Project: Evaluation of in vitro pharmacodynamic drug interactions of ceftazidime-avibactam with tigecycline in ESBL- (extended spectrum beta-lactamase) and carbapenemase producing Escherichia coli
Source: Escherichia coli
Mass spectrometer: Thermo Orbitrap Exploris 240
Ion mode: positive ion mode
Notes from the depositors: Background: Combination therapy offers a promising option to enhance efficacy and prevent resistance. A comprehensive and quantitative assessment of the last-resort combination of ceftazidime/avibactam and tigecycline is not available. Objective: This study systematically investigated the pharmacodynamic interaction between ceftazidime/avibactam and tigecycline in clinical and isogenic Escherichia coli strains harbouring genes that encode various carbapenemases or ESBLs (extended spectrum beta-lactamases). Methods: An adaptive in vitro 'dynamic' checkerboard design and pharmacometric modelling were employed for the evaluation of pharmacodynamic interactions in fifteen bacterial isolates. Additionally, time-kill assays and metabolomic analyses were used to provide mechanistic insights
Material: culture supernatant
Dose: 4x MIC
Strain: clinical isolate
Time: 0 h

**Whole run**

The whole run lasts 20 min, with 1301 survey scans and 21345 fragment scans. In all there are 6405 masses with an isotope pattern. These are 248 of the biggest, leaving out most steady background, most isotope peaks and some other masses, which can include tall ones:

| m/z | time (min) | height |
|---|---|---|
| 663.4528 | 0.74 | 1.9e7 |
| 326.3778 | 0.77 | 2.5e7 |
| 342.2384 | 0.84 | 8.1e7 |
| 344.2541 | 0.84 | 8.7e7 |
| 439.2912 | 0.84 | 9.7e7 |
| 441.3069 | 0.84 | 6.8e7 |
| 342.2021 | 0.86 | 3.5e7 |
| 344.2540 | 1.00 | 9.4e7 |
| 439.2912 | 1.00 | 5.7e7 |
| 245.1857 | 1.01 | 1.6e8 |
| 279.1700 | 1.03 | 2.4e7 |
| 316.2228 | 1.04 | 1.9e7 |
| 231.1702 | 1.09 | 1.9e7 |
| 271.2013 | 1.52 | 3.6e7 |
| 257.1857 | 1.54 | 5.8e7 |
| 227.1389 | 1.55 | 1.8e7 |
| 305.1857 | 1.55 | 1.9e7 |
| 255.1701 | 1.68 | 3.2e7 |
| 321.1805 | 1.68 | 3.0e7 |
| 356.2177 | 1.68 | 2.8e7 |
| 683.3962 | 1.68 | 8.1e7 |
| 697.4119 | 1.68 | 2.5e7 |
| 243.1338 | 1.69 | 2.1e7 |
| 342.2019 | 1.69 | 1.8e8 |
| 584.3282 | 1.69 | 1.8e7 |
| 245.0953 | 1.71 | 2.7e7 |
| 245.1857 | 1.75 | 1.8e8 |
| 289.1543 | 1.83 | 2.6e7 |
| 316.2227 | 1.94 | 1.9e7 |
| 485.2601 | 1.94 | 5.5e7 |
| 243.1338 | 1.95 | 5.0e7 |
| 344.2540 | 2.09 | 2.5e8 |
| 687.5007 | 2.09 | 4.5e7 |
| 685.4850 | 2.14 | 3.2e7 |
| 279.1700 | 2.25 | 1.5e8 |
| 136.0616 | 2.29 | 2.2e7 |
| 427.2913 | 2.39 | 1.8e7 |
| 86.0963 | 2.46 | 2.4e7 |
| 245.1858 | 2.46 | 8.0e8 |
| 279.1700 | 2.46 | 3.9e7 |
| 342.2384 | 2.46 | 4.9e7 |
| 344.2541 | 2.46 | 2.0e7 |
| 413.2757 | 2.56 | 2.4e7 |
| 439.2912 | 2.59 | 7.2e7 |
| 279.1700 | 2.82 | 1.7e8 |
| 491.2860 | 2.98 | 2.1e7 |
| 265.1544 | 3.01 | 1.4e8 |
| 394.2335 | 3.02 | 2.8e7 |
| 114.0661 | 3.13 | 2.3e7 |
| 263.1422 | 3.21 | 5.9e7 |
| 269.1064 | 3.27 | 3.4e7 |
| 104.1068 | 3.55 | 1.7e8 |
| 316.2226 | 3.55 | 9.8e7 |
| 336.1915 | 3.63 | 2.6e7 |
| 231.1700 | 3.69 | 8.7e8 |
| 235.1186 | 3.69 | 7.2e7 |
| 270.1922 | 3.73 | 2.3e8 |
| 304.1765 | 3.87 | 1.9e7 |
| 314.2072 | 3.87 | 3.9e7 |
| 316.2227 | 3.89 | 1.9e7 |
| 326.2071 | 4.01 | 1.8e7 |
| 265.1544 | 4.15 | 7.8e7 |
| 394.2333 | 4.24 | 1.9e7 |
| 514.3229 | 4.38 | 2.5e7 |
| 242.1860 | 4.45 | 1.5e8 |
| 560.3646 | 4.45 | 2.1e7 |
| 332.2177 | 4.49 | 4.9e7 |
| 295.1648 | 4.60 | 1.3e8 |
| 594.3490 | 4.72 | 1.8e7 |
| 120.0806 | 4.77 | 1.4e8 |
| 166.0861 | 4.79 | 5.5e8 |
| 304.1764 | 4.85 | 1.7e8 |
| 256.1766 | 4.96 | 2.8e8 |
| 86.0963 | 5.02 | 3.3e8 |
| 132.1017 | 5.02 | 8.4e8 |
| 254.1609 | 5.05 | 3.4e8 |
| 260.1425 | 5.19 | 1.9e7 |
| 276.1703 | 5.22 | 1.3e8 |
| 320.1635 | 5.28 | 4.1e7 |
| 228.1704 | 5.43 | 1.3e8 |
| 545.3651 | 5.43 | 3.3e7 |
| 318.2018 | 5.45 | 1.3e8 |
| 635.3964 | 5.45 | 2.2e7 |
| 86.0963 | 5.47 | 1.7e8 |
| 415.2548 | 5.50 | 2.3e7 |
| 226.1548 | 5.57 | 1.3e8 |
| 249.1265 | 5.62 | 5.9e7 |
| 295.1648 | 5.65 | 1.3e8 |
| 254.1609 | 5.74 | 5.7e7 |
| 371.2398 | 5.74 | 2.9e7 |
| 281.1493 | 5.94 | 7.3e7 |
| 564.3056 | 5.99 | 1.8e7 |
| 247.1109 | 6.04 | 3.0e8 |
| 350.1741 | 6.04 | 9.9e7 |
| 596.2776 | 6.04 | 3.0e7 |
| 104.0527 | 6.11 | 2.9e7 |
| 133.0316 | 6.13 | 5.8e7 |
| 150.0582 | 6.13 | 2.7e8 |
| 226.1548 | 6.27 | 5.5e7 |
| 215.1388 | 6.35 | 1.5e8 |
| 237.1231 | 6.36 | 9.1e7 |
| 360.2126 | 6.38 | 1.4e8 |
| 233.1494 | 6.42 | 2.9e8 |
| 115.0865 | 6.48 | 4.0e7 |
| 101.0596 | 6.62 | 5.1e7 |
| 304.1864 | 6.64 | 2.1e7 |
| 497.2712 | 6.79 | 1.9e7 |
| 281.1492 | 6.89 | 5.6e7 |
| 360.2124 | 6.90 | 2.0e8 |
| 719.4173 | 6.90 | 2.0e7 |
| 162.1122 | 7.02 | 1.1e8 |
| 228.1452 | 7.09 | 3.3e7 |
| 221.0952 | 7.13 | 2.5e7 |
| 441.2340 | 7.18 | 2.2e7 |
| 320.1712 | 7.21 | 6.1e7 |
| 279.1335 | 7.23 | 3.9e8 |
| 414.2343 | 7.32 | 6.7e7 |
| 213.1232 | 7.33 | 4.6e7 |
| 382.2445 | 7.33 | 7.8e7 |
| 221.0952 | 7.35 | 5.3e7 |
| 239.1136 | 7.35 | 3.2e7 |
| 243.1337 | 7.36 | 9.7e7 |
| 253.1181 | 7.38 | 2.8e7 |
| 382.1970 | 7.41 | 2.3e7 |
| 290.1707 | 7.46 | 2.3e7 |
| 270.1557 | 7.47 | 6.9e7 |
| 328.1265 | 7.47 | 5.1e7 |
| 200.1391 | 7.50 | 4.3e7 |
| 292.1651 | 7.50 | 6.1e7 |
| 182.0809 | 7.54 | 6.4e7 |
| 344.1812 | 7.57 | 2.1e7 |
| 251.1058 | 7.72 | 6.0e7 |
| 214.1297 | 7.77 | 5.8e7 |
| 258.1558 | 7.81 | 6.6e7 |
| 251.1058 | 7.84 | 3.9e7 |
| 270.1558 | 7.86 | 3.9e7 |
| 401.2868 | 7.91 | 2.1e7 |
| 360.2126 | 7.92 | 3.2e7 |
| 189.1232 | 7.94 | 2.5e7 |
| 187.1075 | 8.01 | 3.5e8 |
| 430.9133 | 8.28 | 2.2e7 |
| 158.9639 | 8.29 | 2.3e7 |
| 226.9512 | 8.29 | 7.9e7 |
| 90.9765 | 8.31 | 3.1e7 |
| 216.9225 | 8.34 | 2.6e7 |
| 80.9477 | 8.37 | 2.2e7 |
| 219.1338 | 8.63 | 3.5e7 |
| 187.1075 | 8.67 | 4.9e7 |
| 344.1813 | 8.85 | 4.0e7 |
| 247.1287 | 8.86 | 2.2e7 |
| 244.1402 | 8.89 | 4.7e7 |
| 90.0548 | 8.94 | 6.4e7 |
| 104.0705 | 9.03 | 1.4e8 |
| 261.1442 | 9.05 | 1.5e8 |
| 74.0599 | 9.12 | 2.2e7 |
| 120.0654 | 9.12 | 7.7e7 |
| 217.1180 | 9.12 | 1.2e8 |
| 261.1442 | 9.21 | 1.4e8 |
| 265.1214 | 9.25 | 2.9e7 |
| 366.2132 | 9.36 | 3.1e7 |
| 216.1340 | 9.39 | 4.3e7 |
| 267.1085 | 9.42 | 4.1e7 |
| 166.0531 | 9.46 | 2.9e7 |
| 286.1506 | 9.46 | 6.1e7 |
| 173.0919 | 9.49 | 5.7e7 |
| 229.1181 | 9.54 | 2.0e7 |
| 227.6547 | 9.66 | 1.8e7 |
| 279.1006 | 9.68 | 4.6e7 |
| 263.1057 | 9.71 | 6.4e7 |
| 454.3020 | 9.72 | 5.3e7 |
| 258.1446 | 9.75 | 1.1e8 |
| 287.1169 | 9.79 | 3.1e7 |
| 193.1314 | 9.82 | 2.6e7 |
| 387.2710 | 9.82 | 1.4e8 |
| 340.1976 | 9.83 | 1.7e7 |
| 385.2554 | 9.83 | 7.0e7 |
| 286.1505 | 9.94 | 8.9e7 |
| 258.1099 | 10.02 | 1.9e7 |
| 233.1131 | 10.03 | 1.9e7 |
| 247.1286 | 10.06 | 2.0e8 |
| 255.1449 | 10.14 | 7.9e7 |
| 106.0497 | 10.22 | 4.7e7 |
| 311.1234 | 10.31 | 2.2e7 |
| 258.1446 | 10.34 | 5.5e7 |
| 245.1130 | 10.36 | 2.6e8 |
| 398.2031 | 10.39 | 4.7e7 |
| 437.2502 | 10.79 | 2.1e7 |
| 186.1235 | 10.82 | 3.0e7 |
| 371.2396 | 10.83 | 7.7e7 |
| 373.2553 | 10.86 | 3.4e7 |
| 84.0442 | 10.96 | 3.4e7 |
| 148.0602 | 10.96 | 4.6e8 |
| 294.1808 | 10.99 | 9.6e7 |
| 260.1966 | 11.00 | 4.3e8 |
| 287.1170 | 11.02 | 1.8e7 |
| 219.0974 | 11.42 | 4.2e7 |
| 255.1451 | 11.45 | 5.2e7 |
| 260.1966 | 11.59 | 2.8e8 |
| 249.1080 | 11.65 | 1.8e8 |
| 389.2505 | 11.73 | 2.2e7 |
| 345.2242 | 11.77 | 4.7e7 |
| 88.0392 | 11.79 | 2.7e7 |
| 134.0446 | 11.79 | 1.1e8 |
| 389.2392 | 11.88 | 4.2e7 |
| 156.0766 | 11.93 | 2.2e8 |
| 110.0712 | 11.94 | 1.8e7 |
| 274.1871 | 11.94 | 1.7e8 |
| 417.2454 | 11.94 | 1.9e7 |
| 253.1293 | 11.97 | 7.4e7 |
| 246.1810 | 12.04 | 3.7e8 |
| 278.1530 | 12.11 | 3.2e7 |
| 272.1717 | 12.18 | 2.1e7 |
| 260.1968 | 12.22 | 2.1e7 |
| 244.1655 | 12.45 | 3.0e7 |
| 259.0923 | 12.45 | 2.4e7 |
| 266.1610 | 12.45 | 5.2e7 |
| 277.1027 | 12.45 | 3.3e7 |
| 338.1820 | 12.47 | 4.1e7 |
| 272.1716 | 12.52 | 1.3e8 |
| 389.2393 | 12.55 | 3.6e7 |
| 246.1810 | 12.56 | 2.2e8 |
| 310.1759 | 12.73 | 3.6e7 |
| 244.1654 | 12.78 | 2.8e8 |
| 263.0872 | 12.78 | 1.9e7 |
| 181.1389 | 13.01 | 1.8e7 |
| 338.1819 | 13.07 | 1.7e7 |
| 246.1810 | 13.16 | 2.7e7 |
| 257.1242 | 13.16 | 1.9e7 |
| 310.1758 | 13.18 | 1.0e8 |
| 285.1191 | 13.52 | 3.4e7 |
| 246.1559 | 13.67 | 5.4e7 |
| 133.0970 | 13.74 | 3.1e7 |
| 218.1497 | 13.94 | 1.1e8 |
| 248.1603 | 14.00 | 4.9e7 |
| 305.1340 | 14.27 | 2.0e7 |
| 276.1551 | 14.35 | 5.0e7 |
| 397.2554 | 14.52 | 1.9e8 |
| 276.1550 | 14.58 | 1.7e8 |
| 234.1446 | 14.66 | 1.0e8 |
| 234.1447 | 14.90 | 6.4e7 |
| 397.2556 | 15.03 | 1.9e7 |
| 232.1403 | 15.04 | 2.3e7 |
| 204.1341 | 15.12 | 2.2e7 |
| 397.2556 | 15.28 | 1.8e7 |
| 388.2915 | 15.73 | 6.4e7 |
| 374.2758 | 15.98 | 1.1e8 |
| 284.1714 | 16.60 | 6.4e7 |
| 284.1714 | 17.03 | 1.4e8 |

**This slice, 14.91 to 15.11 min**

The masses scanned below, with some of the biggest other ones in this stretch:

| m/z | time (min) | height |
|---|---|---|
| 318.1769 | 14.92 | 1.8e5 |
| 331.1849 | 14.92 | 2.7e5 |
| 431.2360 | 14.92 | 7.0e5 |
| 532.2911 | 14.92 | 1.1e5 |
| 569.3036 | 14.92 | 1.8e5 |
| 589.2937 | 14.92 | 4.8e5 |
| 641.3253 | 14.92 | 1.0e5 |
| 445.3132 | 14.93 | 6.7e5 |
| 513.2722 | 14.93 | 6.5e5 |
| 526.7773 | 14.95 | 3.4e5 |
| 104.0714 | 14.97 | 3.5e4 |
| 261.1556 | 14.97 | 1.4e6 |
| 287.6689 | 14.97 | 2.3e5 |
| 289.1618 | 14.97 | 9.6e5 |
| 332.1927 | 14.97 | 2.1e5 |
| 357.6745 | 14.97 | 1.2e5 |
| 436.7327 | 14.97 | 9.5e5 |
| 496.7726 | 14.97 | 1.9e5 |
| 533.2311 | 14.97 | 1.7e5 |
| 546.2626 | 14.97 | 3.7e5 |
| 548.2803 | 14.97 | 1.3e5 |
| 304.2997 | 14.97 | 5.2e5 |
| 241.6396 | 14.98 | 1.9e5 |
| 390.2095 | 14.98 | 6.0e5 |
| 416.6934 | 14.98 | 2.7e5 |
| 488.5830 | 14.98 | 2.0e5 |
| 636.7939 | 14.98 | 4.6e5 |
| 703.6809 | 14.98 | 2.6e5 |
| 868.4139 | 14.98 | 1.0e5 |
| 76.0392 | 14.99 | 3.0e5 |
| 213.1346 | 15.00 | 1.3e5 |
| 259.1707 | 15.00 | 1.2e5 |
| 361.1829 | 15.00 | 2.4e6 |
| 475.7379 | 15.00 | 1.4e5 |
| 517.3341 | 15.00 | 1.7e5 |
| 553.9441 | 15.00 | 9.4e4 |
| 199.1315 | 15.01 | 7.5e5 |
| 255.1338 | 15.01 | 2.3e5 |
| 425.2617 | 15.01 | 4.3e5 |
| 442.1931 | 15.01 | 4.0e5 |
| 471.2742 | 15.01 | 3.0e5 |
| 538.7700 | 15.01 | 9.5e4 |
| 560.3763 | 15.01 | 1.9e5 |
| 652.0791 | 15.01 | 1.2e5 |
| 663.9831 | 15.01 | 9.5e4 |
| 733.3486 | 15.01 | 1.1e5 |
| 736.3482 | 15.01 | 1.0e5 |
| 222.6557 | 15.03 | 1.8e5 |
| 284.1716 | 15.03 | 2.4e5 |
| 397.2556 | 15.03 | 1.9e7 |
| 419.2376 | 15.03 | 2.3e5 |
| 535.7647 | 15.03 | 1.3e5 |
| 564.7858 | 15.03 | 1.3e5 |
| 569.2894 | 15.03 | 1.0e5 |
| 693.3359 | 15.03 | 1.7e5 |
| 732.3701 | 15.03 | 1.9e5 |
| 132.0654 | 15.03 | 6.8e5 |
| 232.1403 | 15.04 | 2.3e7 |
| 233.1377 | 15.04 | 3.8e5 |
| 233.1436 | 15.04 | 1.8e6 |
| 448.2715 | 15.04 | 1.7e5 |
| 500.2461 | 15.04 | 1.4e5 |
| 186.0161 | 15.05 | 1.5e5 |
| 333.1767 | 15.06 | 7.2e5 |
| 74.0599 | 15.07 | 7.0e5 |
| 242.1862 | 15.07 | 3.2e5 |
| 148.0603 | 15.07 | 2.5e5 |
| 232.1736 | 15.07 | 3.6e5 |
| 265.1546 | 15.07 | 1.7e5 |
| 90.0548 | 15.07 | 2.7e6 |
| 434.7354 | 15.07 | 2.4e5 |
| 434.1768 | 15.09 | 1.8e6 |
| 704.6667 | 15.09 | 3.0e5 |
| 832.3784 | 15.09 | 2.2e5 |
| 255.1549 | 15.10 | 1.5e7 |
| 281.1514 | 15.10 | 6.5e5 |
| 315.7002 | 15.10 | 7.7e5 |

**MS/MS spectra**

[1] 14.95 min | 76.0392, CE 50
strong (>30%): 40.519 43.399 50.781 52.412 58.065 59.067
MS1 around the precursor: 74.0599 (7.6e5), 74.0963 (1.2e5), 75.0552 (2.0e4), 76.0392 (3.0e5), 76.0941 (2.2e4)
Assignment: Best ion formula, uncertain: C2H6NO2+. Much of the strong signal is not assigned to this ion.

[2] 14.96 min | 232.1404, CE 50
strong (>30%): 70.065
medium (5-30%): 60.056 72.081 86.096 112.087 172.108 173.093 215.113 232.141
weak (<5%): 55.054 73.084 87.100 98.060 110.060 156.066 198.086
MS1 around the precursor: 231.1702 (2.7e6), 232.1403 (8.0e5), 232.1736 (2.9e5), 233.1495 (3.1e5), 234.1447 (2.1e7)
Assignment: [M+H]+ of C8H17N5O3; a weak lead is Arginylglycine, N=C(N)NCCCC(N)C(=O)NCC(=O)O or something close to it. (p = 0.64). Likely class: Carboxylic acids and derivatives.
Assigned peaks:
- 70.065: C4H8N+
- 72.081: C4H10N+
- 86.096: C5H12N+
- 112.087: C5H10N3+
- 172.108: C7H14N3O2+
- 173.093: C7H13N2O3+
- 215.113: C8H15N4O3+
- 232.141: C8H18N5O3+ precursor

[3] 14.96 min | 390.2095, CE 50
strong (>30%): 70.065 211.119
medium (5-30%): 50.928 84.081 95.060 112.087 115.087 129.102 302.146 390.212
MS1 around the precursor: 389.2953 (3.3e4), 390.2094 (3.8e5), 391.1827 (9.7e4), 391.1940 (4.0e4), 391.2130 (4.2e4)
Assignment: C14H28N7O6+; most likely C14H27N7O6 as [M+H]+. No structure assigned. (p = 0.77).
Assigned peaks:
- 70.065: C4H8N+
- 84.081: C5H10N+
- 95.060: C5H7N2+
- 112.087: C5H10N3+
- 115.087: C5H11N2O+
- 129.102: C6H13N2O+
- 211.119: C9H15N4O2+
- 302.146: C11H20N5O5+
- 390.212: C14H28N7O6+ precursor

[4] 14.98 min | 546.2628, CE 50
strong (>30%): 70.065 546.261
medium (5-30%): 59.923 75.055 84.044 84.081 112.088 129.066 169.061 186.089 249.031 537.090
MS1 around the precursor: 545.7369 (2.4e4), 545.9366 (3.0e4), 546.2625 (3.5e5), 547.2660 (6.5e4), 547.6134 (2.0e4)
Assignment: C20H36N9O9+; most likely C20H35N9O9 as [M+H]+. No structure assigned. (p = 0.86).
Assigned peaks:
- 70.065: C4H8N+
- 75.055: C2H7N2O+
- 84.044: C4H6NO+
- 84.081: C5H10N+
- 112.088: C5H10N3+
- 129.066: C5H9N2O2+
- 169.061: C7H9N2O3+
- 546.261: C20H36N9O9+ precursor

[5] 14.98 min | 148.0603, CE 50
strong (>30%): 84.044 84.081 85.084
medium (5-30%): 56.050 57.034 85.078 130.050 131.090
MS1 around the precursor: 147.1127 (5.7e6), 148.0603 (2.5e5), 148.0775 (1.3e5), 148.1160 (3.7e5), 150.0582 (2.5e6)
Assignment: The ion is C5H10NO4+. May be an in-source fragment. The spectrum may be mixed.

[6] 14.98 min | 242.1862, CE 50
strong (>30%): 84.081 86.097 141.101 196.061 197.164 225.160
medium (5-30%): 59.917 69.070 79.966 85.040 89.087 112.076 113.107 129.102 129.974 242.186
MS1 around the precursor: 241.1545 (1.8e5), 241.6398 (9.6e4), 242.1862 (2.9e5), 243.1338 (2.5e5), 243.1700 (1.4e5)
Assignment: C12H24N3O2+; most likely C12H23N3O2 as [M+H]+. No structure assigned. (p = 0.73).
Assigned peaks:
- 69.070: C5H9+
- 84.081: C5H10N+
- 85.040: C3H5N2O+
- 86.097: C5H12N+
- 112.076: C6H10NO+
- 113.107: C6H13N2+
- 129.102: C6H13N2O+
- 141.101: C7H13N2O+
- 197.164: C11H21N2O+
- 225.160: C12H21N2O2+
- 242.186: C12H24N3O2+ precursor
Structure candidates for C12H23N3O2 [M+H]+, most likely first:
- 3-(4-aminobutyl)-6-(2-methylpropyl)piperazine-2,5-dione, CC(C)CC1NC(=O)C(CCCCN)NC1=O: 0.23
- 3-(4-aminobutyl)-6-[(2S)-butan-2-yl]piperazine-2,5-dione, CCC(C)C1NC(=O)C(CCCCN)NC1=O (in silico): 0.04
- not listed: 0.73

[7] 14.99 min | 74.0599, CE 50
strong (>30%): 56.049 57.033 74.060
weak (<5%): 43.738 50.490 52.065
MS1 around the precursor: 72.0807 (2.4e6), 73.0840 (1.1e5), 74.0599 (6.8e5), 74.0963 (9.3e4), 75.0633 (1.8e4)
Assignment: The ion is C3H8NO+. (p = 1.00).
Assigned peaks:
- 56.049: C3H6N+
- 57.033: C3H5O+
- 74.060: C3H8NO+ precursor
Structure candidates for C3H7NO [M+H]+, most likely first:
- N-Methylacetamide, CNC(C)=O: 0.13
- 2-aminoprop-2-en-1-ol, C=C(N)CO: 0.13
- Propanamide, CCC(N)=O: 0.12
- Aminoacetone, CC(=O)CN: 0.09
- 3-aminoprop-2-en-1-ol, NC=CCO: 0.07
- not listed: 0.46

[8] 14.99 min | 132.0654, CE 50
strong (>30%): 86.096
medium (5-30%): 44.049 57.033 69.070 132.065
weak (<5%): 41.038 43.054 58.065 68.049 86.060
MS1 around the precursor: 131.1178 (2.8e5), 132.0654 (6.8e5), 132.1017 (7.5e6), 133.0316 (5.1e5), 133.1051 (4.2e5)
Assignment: The ion is C5H10NO3+. Much of the strong signal is not assigned to this ion. The spectrum may be mixed.

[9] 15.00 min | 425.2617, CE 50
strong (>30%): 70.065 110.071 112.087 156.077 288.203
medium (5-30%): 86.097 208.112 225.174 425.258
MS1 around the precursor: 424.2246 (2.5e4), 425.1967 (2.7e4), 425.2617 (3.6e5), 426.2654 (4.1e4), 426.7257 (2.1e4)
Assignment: [M+H]+ of C18H32N8O4; a weak lead is CCC(C)C(NC(=O)C(N)CCCN=C(N)N)C(=O)NC(Cc1cnc[nH]1)C(=O)O or something close to it. (p = 0.52). Likely class: Polypeptides.
Assigned peaks:
- 70.065: C4H8N+
- 86.097: C5H12N+
- 110.071: C5H8N3+
- 112.087: C5H10N3+
- 156.077: C6H10N3O2+
- 288.203: C12H26N5O3+
- 425.258: C18H33N8O4+ precursor

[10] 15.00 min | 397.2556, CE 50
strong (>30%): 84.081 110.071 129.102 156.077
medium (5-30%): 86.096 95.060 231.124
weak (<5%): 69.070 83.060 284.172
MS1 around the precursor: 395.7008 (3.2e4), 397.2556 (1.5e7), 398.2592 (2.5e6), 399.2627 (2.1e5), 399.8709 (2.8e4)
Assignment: [M+H]+ of C18H32N6O4; a weak lead is CC(C)CC(NC(=O)C(Cc1cnc[nH]1)NC(=O)C(N)CCCCN)C(=O)O or something close to it. (p = 0.53). Likely class: Polypeptides.
Assigned peaks:
- 83.060: C4H7N2+
- 84.081: C5H10N+
- 86.096: C5H12N+
- 95.060: C5H7N2+
- 110.071: C5H8N3+
- 129.102: C6H13N2O+
- 156.077: C6H10N3O2+

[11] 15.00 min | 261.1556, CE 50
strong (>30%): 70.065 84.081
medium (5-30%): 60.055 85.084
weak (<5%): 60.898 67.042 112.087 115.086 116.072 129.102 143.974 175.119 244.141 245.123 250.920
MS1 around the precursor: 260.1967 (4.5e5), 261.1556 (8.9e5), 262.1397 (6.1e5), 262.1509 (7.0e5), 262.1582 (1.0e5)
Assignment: C10H21N4O4+; most likely C10H20N4O4 as [M+H]+. No structure assigned. (p = 0.78). Likely class: Carboxylic acids and derivatives.
Assigned peaks:
- 70.065: C4H8N+
- 84.081: C5H10N+
- 112.087: C5H10N3+
- 129.102: C6H13N2O+
- 175.119: C6H15N4O2+

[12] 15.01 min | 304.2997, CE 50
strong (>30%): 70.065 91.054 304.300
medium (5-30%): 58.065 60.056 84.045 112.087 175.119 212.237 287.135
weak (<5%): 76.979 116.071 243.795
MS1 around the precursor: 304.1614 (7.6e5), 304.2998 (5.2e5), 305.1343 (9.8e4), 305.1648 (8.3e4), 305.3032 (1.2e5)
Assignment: [M]+ of C21H38N; a weak lead is Benzododecinium, CCCCCCCCCCCC[N+](C)(C)Cc1ccccc1 or something close to it. This spectrum alone may not be enough to confirm it. (p = 0.50) The spectrum may be mixed.
Assigned peaks:
- 58.065: C3H8N+
- 70.065: C4H8N+
- 91.054: C7H7+
- 212.237: C14H30N+
- 304.300: C21H38N+ precursor

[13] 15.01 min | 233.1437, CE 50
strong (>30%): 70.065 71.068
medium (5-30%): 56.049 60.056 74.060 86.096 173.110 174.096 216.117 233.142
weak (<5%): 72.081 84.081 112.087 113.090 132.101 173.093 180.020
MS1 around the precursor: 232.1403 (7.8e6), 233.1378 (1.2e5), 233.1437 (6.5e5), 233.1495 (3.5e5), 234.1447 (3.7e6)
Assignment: [M+H]+ of C8H17N5O3; a weak lead is Arginylglycine, N=C(N)NCCCC(N)C(=O)NCC(=O)O or something close to it. (p = 0.58) Likely class: Carboxylic acids and derivatives. What was isolated is the M+1 isotope of that ion.

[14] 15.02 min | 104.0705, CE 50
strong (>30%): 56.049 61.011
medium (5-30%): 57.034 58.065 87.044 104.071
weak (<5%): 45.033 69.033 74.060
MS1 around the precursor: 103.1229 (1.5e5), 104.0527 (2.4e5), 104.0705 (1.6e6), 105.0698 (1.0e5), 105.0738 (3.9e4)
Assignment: C4H10NO2+; most likely C4H9NO2 as [M+H]+. No structure assigned. (p = 0.86).
Assigned peaks:
- 45.033: C2H5O+
- 56.049: C3H6N+
- 57.034: C3H5O+
- 58.065: C3H8N+
- 69.033: C4H5O+
- 87.044: C4H7O2+
- 104.071: C4H10NO2+ precursor
Structure candidates for C4H9NO2 [M+H]+, most likely first:
- (3-aminooxetan-3-yl)methanol, NC1(CO)COC1: 0.11
- not listed: 0.89

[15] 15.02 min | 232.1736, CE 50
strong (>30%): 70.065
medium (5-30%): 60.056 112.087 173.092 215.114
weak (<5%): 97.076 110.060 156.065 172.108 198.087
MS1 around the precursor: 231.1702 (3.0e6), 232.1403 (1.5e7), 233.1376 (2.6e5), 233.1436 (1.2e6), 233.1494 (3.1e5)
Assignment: C11H23N2O3+; most likely C11H22N2O3 as [M+H]+. No structure assigned. (p = 0.81) Likely class: Carboxylic acids and derivatives. What was isolated is the M+1 isotope of that ion. The spectrum may be mixed.

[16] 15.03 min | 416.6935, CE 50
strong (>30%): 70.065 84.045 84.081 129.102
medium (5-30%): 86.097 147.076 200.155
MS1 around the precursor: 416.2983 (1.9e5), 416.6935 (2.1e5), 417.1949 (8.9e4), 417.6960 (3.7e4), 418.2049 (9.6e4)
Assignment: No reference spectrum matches. Formula: undetermined. Small ions: 147.076 C5H11N2O3+, 129.102 C6H13N2O+, 86.097 C5H12N+, 84.081 C5H10N+, 84.045 C4H6NO+, 70.065 C4H8N+. Possible markers: 86.097 (leucine or isoleucine immonium), 84.081 (lysine or pipecolate immonium), 84.045 (glutamate or glutamine fragment). The spectrum may be mixed.

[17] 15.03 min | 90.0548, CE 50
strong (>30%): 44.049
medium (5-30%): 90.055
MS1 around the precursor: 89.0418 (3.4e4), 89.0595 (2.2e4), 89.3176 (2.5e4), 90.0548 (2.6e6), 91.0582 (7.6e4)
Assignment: Tentatively Alanine, CC(N)C(=O)O (C3H7NO2, [M+H]+). (p = 0.51). Likely class: Carboxylic acids and derivatives.
Assigned peaks:
- 44.049: C2H6N+
- 90.055: C3H8NO2+ precursor
Structure candidates for C3H7NO2 [M+H]+, most likely first:
- Alanine, CC(N)C(=O)O: 0.51
- Sarcosine, CNCC(=O)O: 0.13
- not listed: 0.36

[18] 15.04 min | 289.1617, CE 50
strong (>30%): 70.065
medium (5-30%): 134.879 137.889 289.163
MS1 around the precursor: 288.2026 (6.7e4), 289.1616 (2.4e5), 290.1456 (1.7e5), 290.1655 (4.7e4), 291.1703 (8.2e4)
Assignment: C10H21N6O4+; most likely C10H20N6O4 as [M+H]+. No structure assigned. (p = 0.93). Likely class: Carboxylic acids and derivatives. A better scan would help confirm this.
Assigned peaks:
- 70.065: C4H8N+
- 289.163: C10H21N6O4+ precursor

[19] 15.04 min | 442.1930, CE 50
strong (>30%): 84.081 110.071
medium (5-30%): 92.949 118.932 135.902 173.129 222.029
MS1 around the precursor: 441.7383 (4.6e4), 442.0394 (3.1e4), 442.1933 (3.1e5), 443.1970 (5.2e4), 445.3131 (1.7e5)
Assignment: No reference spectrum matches. Formula candidates: C18H28N5O8+, score 0.17. Small ions: 110.071 C5H8N3+, 84.081 C5H10N+. Possible markers: 110.071 (histidine immonium), 84.081 (lysine or pipecolate immonium).

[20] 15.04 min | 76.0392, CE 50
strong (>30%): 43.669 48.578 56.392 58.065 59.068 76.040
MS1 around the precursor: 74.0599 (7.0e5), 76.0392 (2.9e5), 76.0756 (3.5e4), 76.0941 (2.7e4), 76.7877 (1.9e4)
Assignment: Best ion formula, uncertain: C2H6NO2+. Much of the strong signal is not assigned to this ion.

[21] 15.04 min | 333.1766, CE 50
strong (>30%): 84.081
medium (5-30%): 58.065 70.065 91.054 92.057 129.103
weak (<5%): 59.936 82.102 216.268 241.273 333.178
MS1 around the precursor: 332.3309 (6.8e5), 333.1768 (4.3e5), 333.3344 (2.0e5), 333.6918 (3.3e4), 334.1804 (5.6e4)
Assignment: C13H25N4O6+; most likely C13H24N4O6 as [M+H]+. No structure assigned. (p = 0.84).
Assigned peaks:
- 58.065: C3H8N+
- 70.065: C4H8N+
- 84.081: C5H10N+
- 91.054: C7H7+
- 129.103: C6H13N2O+
- 333.178: C13H25N4O6+ precursor

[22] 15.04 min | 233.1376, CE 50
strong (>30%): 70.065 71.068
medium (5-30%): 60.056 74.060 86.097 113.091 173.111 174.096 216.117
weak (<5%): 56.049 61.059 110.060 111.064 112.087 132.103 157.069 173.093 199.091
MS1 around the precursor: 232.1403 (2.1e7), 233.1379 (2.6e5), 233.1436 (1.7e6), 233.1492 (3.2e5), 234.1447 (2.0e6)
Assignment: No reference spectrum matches. Formula: undetermined. Small ions: 86.097 C5H12N+, 74.060 C3H8NO+, 70.065 C4H8N+. Possible markers: 70.065 (proline immonium). The spectrum may be mixed.

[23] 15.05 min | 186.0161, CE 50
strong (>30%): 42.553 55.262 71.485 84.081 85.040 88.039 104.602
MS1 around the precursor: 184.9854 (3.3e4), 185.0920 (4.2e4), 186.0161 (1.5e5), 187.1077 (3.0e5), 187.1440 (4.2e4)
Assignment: The ion is C5H9KNO4+. Another ion of the same compound would help confirm this. Much of the strong signal is not assigned to this ion.

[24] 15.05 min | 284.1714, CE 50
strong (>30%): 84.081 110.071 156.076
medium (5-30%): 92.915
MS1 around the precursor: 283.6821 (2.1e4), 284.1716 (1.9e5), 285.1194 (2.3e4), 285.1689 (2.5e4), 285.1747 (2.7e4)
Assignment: Likely lysylhistidine, NCCCCC(N)C(=O)NC(Cc1cnc[nH]1)C(=O)O or a close isomer (C12H21N5O3, [M+H]+). (p = 0.71). Likely class: Carboxylic acids and derivatives.
Assigned peaks:
- 84.081: C5H10N+
- 110.071: C5H8N3+
- 156.076: C6H10N3O2+

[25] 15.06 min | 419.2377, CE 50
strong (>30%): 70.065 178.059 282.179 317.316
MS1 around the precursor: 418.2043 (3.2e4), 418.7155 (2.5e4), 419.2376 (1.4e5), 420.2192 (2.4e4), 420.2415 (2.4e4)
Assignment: Appears at about the same time as scan 10, and the two masses fit one molecule, C18H32N6O4, as [M+H]+ there and [M+Na]+ here. That would make the ion C18H32N6NaO4+.
Assigned peaks:
- 70.065: C4H8N+
- 282.179: C12H25N3NaO3+
Structure candidates for C18H32N6O4 [M+Na]+, most likely first:
- CCC(C)C(NC(=O)C(N)CCCCN)C(=O)NC(Cc1cnc[nH]1)C(=O)O: 0.06
- CC(C)CC(N)C(=O)NC(CCCCN)C(=O)NC(Cc1cnc[nH]1)C(=O)O: 0.03
- CC(C)CC(NC(=O)C(N)CCCCN)C(=O)NC(Cc1cnc[nH]1)C(=O)O: 0.03
- not listed: 0.88

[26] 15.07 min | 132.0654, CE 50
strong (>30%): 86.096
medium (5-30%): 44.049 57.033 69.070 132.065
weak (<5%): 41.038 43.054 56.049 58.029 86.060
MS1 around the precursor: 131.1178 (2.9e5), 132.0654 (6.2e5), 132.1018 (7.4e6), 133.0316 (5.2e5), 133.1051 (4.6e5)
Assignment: The ion is C5H10NO3+. Much of the strong signal is not assigned to this ion. The spectrum may be mixed.

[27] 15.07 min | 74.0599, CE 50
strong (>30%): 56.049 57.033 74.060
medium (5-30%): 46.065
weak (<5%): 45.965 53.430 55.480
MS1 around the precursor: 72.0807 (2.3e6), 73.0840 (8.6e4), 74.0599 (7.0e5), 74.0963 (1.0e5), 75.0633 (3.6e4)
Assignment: C3H8NO+; most likely C3H7NO as [M+H]+. No structure assigned. (p = 0.89).
Assigned peaks:
- 46.065: C2H8N+
- 56.049: C3H6N+
- 57.033: C3H5O+
- 74.060: C3H8NO+ precursor
Structure candidates for C3H7NO [M+H]+, most likely first:
- Aminoacetone, CC(=O)CN: 0.39
- Propanamide, CCC(N)=O: 0.09
- 2-aminoprop-2-en-1-ol, C=C(N)CO: 0.03
- not listed: 0.49

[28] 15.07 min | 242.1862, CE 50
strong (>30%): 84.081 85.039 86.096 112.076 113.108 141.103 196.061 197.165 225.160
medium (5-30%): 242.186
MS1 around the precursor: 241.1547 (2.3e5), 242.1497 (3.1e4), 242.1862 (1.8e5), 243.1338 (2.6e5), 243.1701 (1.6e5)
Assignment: C12H24N3O2+; most likely C12H23N3O2 as [M+H]+. No structure assigned. (p = 0.74).
Assigned peaks:
- 84.081: C5H10N+
- 85.039: C3H5N2O+
- 86.096: C5H12N+
- 112.076: C6H10NO+
- 141.103: C7H13N2O+
- 197.165: C11H21N2O+
- 225.160: C12H21N2O2+
- 242.186: C12H24N3O2+ precursor
Structure candidates for C12H23N3O2 [M+H]+, most likely first:
- 3-(4-aminobutyl)-6-(2-methylpropyl)piperazine-2,5-dione, CC(C)CC1NC(=O)C(CCCCN)NC1=O: 0.34
- 3-(4-aminobutyl)-6-[(2S)-butan-2-yl]piperazine-2,5-dione, CCC(C)C1NC(=O)C(CCCCN)NC1=O (in silico): 0.12
- not listed: 0.54

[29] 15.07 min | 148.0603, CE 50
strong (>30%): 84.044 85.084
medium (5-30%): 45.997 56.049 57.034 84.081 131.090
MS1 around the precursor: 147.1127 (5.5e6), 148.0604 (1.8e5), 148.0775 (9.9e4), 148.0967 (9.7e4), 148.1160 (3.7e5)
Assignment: The ion is C5H10NO4+. May be an in-source fragment. Much of the strong signal is not assigned to this ion. The spectrum may be mixed.

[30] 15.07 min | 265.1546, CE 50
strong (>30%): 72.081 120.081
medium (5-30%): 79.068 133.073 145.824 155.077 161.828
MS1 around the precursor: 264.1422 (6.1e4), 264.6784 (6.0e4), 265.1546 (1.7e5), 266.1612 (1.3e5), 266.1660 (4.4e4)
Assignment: Best ion formula, uncertain: C14H21N2O3+. (p = 0.73). Likely class: Carboxylic acids and derivatives.
Assigned peaks:
- 72.081: C4H10N+
- 120.081: C8H10N+
Structure candidates for C14H20N2O3 [M+H]+, most likely first:
- Valylphenylalanine, CC(C)C(N)C(=O)NC(Cc1ccccc1)C(=O)O: 0.19
- Phenylalanylvaline, CC(C)C(NC(=O)C(N)Cc1ccccc1)C(=O)O: 0.04
- not listed: 0.77

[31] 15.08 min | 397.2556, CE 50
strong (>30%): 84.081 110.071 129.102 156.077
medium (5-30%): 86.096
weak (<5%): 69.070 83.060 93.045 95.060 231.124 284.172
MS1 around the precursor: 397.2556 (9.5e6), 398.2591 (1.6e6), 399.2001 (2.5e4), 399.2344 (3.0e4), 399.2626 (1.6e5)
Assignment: [M+H]+ of C18H32N6O4; a weak lead is CC(C)CC(NC(=O)C(Cc1cnc[nH]1)NC(=O)C(N)CCCCN)C(=O)O or something close to it. (p = 0.53). Likely class: Polypeptides.
Assigned peaks:
- 83.060: C4H7N2+
- 84.081: C5H10N+
- 86.096: C5H12N+
- 95.060: C5H7N2+
- 110.071: C5H8N3+
- 129.102: C6H13N2O+
- 156.077: C6H10N3O2+

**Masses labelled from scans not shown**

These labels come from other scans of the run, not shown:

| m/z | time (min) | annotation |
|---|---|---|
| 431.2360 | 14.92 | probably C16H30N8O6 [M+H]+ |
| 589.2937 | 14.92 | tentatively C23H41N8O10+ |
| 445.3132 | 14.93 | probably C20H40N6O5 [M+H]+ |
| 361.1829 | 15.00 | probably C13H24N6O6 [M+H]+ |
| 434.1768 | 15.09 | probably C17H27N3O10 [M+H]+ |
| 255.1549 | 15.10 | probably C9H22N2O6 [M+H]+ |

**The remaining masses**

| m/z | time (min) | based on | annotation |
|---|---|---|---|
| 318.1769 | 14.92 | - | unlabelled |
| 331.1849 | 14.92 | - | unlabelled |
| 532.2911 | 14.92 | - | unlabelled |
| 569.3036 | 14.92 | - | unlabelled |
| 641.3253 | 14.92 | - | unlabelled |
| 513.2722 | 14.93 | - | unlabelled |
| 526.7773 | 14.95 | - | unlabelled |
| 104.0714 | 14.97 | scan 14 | probably C4H9NO2 [M+H]+ |
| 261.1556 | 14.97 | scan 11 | probably C10H20N4O4 [M+H]+ |
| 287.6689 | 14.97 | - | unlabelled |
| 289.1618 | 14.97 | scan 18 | probably C10H20N6O4 [M+H]+ |
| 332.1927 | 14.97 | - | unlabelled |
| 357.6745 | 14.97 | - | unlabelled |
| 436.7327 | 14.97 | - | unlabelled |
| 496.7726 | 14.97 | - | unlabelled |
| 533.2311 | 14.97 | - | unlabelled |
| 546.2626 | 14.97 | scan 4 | probably C20H35N9O9 [M+H]+ |
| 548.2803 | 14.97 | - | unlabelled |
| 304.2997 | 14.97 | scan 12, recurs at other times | tentatively Benzododecinium or an isomer, C21H38N [M]+ (the spectrum may be mixed), usually a lab contaminant (perhaps background, or a peak's tail) |
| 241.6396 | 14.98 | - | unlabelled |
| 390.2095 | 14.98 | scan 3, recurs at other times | probably C14H27N7O6 [M+H]+ (perhaps background, or a peak's tail) |
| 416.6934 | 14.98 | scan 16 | unlabelled |
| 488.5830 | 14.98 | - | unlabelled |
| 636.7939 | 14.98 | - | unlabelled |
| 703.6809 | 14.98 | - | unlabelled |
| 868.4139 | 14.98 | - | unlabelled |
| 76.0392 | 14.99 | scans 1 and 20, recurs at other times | tentatively C2H6NO2+ (the spectrum may be mixed) (perhaps background, or a peak's tail) |
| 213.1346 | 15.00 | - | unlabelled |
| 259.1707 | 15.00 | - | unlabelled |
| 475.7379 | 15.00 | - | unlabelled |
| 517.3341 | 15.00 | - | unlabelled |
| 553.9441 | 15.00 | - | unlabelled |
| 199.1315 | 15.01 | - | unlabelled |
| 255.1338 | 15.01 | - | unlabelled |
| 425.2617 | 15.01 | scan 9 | tentatively CCC(C)C(NC(=O)C(N)CCCN=C(N)N)C(=O)NC(Cc1cnc[nH]1)C(=O)O or an isomer, C18H32N8O4 [M+H]+ |
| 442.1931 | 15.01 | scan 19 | unlabelled |
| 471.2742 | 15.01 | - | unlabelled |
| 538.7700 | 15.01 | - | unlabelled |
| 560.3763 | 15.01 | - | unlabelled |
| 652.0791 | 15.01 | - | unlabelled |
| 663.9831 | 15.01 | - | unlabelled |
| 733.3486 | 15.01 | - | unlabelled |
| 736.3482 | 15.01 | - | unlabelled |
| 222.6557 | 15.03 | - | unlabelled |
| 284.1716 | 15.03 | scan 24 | likely lysylhistidine or an isomer, C12H21N5O3 [M+H]+ |
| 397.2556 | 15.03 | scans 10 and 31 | tentatively CC(C)CC(NC(=O)C(Cc1cnc[nH]1)NC(=O)C(N)CCCCN)C(=O)O or an isomer, C18H32N6O4 [M+H]+ |
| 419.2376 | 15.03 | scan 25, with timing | probably [M+Na]+ of the molecule that gives 397.2556 (C18H32N6O4) |
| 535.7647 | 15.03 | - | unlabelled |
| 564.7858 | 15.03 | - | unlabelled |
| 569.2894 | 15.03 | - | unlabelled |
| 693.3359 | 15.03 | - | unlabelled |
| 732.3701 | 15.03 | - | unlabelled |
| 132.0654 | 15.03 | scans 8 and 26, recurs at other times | probably C5H10NO3+ (the spectrum may be mixed) (perhaps background, or a peak's tail) |
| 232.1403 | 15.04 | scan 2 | tentatively Arginylglycine or an isomer, C8H17N5O3 [M+H]+ |
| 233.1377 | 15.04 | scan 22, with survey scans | probably an isotope peak of 232.1403 |
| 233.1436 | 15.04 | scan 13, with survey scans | probably an isotope peak of 232.1403 |
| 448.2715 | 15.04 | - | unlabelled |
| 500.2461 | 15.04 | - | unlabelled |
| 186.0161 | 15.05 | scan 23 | probably C5H9KNO4+ (the spectrum may be mixed) |
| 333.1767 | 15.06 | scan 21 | probably C13H24N4O6 [M+H]+ |
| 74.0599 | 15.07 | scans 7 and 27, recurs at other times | probably C3H7NO [M+H]+ (perhaps background, or a peak's tail) |
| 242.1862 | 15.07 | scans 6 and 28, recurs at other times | probably C12H23N3O2 [M+H]+ (perhaps background, or a peak's tail) |
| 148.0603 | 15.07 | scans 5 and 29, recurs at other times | probably C5H10NO4+ (the spectrum may be mixed) (perhaps background, or a peak's tail) |
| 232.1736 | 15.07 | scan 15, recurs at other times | perhaps an isotope peak of C11H23N2O3+ (perhaps background, or a peak's tail) |
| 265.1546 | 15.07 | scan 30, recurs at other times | tentatively C14H21N2O3+ (perhaps background, or a peak's tail) |
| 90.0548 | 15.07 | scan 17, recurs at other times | tentatively Alanine, C3H7NO2 [M+H]+ (perhaps background, or a peak's tail) |
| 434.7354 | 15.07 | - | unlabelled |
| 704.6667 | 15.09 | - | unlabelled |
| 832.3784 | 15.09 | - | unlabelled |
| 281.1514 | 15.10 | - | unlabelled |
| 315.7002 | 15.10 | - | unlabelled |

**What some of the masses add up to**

- At 15.03 min, 2 masses probably come from one molecule, tentatively CC(C)CC(NC(=O)C(Cc1cnc[nH]1)NC(=O)C(N)CCCCN)C(=O)O or an isomer (C18H32N6O4): 397.2556 [M+H]+ and 419.2376 [M+Na]+.